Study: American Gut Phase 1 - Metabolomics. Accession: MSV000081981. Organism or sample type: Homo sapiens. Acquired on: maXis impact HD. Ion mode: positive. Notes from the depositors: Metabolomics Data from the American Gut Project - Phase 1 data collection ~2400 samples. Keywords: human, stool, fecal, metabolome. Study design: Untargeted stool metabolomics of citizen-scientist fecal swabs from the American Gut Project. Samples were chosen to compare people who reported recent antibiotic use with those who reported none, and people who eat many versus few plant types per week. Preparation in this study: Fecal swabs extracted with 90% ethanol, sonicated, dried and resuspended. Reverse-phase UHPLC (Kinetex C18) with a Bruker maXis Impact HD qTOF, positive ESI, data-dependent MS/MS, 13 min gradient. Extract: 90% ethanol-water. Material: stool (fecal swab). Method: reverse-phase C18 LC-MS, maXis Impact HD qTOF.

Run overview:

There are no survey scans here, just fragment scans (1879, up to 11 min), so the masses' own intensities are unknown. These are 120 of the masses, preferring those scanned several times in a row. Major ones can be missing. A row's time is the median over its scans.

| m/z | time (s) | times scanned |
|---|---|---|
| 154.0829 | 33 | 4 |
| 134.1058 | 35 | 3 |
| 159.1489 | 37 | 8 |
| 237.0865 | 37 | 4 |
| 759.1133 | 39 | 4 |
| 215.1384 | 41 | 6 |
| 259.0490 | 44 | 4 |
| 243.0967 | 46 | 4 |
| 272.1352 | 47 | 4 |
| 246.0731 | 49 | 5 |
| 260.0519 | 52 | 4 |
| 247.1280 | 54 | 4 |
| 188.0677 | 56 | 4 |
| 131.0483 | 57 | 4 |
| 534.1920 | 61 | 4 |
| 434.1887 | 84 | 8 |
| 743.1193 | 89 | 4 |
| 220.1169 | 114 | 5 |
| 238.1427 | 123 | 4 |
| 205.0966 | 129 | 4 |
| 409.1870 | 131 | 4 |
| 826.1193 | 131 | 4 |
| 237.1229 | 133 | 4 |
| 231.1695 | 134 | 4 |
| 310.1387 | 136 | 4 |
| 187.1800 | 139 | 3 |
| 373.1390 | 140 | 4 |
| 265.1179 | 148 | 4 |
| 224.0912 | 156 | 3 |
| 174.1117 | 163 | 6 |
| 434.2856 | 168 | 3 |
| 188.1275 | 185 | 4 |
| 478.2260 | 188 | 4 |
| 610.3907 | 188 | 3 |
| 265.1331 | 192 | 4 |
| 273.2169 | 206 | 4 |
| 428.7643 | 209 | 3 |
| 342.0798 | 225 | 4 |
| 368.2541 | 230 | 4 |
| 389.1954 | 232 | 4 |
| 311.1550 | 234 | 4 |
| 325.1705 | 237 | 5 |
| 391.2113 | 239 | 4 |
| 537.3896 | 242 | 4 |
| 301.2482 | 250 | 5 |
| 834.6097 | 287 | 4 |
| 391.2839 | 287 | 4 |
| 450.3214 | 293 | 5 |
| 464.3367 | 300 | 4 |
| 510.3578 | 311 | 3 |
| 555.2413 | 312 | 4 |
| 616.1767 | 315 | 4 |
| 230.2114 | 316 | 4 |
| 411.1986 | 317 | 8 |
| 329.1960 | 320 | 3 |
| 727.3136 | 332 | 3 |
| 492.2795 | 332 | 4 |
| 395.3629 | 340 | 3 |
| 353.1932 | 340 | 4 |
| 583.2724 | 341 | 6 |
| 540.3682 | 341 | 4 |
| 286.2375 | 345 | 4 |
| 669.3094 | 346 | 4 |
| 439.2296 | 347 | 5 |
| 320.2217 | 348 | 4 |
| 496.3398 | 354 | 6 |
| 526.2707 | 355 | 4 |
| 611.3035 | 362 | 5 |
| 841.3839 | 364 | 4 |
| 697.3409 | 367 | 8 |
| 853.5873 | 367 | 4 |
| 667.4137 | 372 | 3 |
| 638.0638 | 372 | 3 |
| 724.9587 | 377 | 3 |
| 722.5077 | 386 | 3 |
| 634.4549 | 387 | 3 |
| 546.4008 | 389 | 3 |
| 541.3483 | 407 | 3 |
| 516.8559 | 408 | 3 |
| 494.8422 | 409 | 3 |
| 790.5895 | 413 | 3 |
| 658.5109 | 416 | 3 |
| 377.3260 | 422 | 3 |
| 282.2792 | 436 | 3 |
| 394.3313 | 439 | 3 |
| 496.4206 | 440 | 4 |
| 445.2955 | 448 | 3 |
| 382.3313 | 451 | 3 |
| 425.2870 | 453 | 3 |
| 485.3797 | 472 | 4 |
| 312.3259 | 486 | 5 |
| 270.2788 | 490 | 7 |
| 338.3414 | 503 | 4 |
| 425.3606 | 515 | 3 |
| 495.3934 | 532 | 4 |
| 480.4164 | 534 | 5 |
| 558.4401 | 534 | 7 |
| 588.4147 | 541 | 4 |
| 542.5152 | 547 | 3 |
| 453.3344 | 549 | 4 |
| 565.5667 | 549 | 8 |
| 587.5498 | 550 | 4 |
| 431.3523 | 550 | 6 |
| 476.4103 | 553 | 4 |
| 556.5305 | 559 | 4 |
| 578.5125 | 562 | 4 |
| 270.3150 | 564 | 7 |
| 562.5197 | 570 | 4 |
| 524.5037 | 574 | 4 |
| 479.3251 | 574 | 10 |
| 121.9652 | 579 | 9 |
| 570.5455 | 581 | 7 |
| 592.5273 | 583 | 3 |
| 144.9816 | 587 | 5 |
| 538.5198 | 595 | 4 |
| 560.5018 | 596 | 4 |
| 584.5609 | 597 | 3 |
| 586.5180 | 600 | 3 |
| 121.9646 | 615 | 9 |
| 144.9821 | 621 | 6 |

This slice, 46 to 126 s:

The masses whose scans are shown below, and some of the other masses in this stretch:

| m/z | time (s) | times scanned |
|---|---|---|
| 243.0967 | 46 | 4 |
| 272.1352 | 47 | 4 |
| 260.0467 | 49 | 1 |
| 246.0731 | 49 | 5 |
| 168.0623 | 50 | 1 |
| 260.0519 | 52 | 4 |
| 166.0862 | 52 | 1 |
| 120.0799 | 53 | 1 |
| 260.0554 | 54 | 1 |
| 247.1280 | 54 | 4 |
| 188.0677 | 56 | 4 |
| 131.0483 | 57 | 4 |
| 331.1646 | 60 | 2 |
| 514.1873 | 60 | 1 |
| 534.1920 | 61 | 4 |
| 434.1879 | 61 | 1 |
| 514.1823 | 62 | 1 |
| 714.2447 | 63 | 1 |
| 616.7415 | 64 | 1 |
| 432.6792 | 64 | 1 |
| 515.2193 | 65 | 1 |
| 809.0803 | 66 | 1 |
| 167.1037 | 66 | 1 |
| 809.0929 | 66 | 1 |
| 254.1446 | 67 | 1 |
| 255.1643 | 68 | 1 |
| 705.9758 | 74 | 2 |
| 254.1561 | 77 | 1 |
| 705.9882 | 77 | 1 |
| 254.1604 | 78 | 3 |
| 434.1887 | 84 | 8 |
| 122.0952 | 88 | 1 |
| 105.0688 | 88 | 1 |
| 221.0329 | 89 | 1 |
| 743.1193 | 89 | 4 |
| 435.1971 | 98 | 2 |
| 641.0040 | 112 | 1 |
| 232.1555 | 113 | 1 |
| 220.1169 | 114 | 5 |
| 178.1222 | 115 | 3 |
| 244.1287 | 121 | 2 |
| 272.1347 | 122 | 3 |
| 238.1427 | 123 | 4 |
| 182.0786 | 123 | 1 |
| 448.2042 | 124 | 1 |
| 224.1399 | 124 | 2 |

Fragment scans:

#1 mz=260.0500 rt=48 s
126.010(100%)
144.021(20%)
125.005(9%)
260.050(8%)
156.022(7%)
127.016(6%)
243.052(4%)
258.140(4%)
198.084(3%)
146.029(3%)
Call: Formula candidates: C11H15ClNO2S+ 0.13; C12H10N3O2S+ 0.11. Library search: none.

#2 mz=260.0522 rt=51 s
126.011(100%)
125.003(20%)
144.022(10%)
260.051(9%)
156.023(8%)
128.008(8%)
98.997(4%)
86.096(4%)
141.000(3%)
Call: Best ion formula, uncertain: C11H11NNaO5+. This ion alone may not settle the call.

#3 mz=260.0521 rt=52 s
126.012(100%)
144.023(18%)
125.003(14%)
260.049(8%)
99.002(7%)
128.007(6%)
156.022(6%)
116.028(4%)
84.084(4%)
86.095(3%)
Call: Best ion formula, uncertain: C11H11NNaO5+. This ion alone may not settle the call. Some main peaks are unassigned, so the spectrum may be mixed.

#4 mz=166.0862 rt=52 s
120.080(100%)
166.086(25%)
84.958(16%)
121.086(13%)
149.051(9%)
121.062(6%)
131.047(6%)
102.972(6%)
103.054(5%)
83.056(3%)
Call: [M+H]+ of C9H11NO2, probably Phenylalanine, NC(Cc1ccccc1)C(=O)O. This scan alone may not settle the call.
Ranked candidates for C9H11NO2 [M+H]+:
0.76 Phenylalanine, NC(Cc1ccccc1)C(=O)O
0.24 not listed
Fragment ions:
m/z 103.054 C8H7+
m/z 120.080 C8H10N+ phenylalanine immonium
m/z 166.086 C9H12NO2+ precursor

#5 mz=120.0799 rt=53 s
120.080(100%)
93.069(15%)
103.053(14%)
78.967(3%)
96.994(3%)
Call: Composition C8H10N+; not identified further.
Fragment ions:
m/z 93.069 C7H9+
m/z 103.053 C8H7+
m/z 120.080 C8H10N+ precursor

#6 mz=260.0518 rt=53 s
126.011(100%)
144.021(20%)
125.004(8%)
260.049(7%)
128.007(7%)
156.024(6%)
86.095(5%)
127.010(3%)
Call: Formula candidates: C9H14N3O2S2+ 0.15. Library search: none.

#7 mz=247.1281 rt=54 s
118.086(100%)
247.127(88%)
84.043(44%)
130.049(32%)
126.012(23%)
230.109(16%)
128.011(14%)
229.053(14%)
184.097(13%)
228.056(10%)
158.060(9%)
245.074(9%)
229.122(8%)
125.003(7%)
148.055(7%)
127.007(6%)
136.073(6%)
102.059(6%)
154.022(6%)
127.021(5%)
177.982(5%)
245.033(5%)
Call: C10H19N2O5+; most likely C10H18N2O5 as [M+H]+. No structure assigned.
Ranked candidates for C10H18N2O5 [M+H]+:
0.29 gamma-glutamylvaline, CC(C)C(NC(=O)CCC(N)C(=O)O)C(=O)O
0.16 2-amino-5-[[(1S)-1-carboxybutyl]amino]-5-oxopentanoic acid, CCCC(NC(=O)CCC(N)C(=O)O)C(=O)O
0.06 4-amino-5-[[(1S)-1-carboxybutyl]amino]-5-oxopentanoic acid, CCCC(NC(=O)C(N)CCC(=O)O)C(=O)O
0.49 not listed
Fragment ions:
m/z 84.043 C4H6NO+
m/z 118.086 C5H12NO2+
m/z 128.011 C5H4O4+•
m/z 130.049 C5H8NO3+
m/z 184.097 C9H14NO3+
m/z 247.127 C10H19N2O5+ precursor

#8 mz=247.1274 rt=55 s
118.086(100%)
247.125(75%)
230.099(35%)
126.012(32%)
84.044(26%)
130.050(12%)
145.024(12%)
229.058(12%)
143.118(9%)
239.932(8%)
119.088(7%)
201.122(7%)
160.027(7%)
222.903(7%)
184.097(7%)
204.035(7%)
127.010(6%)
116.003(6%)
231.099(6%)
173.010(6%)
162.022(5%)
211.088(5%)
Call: Mass differences fit NH3 to 230.099. Fragments with one fitting formula: 118.086 C5H12NO2+, 84.044 C4H6NO+. Possible markers: 84.044 (glutamate or glutamine fragment). No confident formula. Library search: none.

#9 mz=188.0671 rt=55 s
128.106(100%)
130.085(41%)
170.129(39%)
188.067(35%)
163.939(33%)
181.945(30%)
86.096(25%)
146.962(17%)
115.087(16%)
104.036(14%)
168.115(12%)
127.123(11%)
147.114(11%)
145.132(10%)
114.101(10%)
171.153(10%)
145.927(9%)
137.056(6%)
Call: Elutes with scan 4, and together they fit one molecule, C9H11NO2, as [M+H]+ there and [M+Na]+ here. Going by this scan only: Best ion formula, uncertain: C6H10N3O4+. This scan alone may not settle the call. Some main peaks are unassigned, so the spectrum may be mixed.

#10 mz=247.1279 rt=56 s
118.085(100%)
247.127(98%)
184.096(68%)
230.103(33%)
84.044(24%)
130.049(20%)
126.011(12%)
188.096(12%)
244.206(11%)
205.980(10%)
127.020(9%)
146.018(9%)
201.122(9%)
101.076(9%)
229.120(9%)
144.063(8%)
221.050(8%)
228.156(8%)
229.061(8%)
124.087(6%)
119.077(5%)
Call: C10H19N2O5+; most likely C10H18N2O5 as [M+H]+. No structure assigned. This scan alone may not settle the call.
Ranked candidates for C10H18N2O5 [M+H]+:
0.25 gamma-glutamylvaline, CC(C)C(NC(=O)CCC(N)C(=O)O)C(=O)O
0.19 2-amino-5-[[(1S)-1-carboxybutyl]amino]-5-oxopentanoic acid, CCCC(NC(=O)CCC(N)C(=O)O)C(=O)O
0.56 not listed
Fragment ions:
m/z 84.044 C4H6NO+
m/z 118.085 C5H12NO2+
m/z 130.049 C5H8NO3+
m/z 184.096 C9H14NO3+
m/z 201.122 C9H17N2O3+
m/z 247.127 C10H19N2O5+ precursor

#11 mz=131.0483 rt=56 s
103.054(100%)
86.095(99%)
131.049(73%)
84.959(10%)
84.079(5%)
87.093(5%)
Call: Mass differences fit CO to 103.054. Fragments with one fitting formula: 103.054 C8H7+. No confident formula. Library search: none.

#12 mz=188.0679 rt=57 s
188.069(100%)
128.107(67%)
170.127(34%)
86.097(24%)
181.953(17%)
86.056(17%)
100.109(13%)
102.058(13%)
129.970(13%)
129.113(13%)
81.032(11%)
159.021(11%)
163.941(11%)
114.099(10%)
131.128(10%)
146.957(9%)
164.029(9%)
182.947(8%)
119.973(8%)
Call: Comes out with scan 4, and the two masses fit one molecule, C9H11NO2, as [M+H]+ there and [M+Na]+ here. From this scan alone: No confident formula. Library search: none.

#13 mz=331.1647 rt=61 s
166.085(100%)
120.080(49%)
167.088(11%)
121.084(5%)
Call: Composition C18H23N2O4+; not identified further.
Fragment ions:
m/z 120.080 C8H10N+
m/z 166.085 C9H12NO2+

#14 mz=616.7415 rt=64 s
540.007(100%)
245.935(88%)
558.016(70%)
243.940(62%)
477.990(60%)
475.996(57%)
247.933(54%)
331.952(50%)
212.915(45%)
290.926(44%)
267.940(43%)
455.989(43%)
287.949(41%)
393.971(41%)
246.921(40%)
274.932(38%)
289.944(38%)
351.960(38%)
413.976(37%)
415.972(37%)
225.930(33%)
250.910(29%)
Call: Likely inorganic or metal-containing ion.

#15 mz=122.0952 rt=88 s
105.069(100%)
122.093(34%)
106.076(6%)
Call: Composition C8H12N+; not identified further.
Fragment ions:
m/z 105.069 C8H9+

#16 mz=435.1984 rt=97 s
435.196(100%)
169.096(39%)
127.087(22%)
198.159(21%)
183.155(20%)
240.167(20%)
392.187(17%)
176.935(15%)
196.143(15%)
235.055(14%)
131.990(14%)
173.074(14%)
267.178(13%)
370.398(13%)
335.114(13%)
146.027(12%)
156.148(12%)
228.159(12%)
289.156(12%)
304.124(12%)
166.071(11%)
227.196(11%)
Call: Fragments with one fitting formula: 156.148 C8H18N3+, 127.087 C6H11N2O+. No confident formula. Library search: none.

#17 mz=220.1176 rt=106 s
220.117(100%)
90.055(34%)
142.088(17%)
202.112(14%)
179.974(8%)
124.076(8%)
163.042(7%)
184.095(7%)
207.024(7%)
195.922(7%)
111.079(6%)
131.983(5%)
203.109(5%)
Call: Tentatively pantothenic acid, CC(C)(CO)C(O)C(=O)NCCC(=O)O or a related isomer (C9H17NO5, [M+H]+).

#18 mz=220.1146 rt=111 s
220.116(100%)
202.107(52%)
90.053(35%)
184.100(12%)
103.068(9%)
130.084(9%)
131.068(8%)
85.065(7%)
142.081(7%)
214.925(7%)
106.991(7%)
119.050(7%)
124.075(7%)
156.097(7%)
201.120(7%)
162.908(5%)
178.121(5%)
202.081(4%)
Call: Mass differences fit CH2O2 + H2O to 156.097. No confident formula. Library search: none.

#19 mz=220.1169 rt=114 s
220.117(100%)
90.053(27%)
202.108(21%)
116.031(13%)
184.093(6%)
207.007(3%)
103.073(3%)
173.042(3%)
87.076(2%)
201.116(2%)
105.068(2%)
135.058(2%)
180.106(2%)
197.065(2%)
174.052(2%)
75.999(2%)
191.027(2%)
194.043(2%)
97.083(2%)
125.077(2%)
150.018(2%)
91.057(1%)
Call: Composition C9H18NO5+; not identified further. This scan alone may not settle the call.

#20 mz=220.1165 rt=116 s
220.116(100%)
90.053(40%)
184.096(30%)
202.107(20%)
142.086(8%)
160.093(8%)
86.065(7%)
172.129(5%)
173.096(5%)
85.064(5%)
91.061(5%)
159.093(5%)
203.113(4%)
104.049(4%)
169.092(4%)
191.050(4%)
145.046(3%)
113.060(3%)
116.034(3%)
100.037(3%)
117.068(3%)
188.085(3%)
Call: Composition C9H18NO5+; not identified further. This scan alone may not settle the call.

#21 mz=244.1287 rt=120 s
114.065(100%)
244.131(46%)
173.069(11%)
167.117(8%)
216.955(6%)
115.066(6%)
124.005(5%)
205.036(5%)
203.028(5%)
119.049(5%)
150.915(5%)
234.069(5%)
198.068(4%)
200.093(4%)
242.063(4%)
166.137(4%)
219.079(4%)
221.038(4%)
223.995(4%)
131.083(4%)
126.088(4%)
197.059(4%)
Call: Best ion formula, uncertain: C10H18N3O4+.
Fragment ions:
m/z 114.065 C4H8N3O+
m/z 119.049 C8H7O+
m/z 167.117 C9H15N2O+
m/z 173.069 C10H9N2O+

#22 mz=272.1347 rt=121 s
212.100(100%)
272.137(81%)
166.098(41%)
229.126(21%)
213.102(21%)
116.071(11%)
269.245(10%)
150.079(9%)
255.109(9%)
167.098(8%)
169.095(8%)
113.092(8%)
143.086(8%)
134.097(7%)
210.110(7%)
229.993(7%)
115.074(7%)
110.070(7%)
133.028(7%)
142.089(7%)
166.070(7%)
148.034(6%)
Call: No confident formula. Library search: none.

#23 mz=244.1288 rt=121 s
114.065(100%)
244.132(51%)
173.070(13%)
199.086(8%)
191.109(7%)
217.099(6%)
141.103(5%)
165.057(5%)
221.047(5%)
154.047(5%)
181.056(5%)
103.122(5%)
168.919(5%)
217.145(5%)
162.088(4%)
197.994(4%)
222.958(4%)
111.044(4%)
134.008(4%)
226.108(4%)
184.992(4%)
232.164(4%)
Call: Fragments with one fitting formula: 114.065 C4H8N3O+. Formula candidates: C10H18N3O4+ 0.10. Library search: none.

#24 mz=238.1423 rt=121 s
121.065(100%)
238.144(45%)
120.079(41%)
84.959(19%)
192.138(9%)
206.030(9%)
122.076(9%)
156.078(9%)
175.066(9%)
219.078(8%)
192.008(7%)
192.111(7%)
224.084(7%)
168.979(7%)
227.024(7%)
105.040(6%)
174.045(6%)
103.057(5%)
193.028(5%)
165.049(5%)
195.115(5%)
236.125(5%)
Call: Best ion formula, uncertain: C13H20NO3+. This scan alone may not settle the call.
Fragment ions:
m/z 121.065 C8H9O+
m/z 192.138 C12H18NO+
m/z 238.144 C13H20NO3+ precursor

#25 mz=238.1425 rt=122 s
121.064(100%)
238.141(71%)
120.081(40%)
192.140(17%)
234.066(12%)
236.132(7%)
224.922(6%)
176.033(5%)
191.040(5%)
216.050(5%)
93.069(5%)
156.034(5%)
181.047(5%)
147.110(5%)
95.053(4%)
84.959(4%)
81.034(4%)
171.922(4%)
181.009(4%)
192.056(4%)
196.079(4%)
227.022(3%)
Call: C13H20NO3+; most likely C13H19NO3 as [M+H]+. No structure assigned.
Fragment ions:
m/z 93.069 C7H9+
m/z 120.081 C8H10N+
m/z 121.064 C8H9O+
m/z 238.141 C13H20NO3+ precursor

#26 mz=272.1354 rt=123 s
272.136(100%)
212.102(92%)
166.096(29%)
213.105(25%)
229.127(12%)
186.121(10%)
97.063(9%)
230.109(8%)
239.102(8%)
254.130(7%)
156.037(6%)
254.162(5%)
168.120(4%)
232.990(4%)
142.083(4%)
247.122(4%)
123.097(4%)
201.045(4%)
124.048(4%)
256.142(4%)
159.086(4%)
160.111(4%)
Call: No confident formula. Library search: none.

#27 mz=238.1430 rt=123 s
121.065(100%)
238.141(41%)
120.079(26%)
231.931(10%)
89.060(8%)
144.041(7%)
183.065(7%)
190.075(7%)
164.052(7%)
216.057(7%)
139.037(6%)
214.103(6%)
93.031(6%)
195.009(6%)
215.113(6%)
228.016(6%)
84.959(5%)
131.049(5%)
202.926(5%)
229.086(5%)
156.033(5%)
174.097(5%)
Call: Best ion formula, uncertain: C13H20NO3+.
Fragment ions:
m/z 121.065 C8H9O+
m/z 139.037 C7H7O3+
m/z 238.141 C13H20NO3+ precursor

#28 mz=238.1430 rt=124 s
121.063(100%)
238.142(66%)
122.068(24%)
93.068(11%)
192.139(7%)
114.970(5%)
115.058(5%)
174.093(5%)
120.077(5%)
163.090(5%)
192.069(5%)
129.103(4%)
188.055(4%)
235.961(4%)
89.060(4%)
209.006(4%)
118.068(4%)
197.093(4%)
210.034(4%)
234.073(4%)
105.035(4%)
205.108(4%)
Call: Best ion formula, uncertain: C13H20NO3+.
Fragment ions:
m/z 93.068 C7H9+
m/z 121.063 C8H9O+
m/z 238.142 C13H20NO3+ precursor

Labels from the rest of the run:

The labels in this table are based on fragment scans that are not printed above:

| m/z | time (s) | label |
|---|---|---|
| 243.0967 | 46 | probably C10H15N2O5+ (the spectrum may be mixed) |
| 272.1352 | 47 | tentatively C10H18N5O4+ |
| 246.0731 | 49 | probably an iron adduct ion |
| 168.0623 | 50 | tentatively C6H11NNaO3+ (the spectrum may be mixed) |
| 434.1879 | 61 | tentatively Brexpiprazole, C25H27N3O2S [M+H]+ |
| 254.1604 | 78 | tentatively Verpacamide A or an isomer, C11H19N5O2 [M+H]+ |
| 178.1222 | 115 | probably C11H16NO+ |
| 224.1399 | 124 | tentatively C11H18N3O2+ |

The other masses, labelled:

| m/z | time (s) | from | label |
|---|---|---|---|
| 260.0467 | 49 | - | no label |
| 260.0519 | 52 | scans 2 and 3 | tentatively C11H11NNaO5+ |
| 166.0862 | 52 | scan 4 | likely Phenylalanine, C9H11NO2 [M+H]+ |
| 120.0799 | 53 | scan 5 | C8H10N+ |
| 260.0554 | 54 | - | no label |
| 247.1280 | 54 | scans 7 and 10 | probably C10H18N2O5 [M+H]+ |
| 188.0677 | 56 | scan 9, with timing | tentatively C6H10N3O4+ (the spectrum may be mixed), though it may just be [M+Na]+ of the molecule that gives 166.0862 (likely Phenylalanine) |
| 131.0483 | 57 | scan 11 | no label |
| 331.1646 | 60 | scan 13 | C18H23N2O4+ |
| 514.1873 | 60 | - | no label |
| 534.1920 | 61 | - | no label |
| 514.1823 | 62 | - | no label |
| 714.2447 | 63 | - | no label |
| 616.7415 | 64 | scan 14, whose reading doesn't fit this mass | no label |
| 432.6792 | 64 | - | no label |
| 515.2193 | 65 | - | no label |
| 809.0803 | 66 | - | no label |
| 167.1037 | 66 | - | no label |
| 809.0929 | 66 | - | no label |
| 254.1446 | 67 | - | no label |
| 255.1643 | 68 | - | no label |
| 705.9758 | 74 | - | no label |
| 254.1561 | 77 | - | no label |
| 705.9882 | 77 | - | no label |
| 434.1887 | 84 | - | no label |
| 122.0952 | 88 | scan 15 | C8H12N+ |
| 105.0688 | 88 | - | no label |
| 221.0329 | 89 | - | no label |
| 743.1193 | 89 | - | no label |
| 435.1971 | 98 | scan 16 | no label |
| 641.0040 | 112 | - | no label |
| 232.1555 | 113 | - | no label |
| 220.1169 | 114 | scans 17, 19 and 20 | tentatively pantothenic acid or an isomer, C9H17NO5 [M+H]+ |
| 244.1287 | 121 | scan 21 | tentatively C10H18N3O4+ |
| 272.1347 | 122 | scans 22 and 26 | no label |
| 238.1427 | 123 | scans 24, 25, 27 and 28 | probably C13H19NO3 [M+H]+ |
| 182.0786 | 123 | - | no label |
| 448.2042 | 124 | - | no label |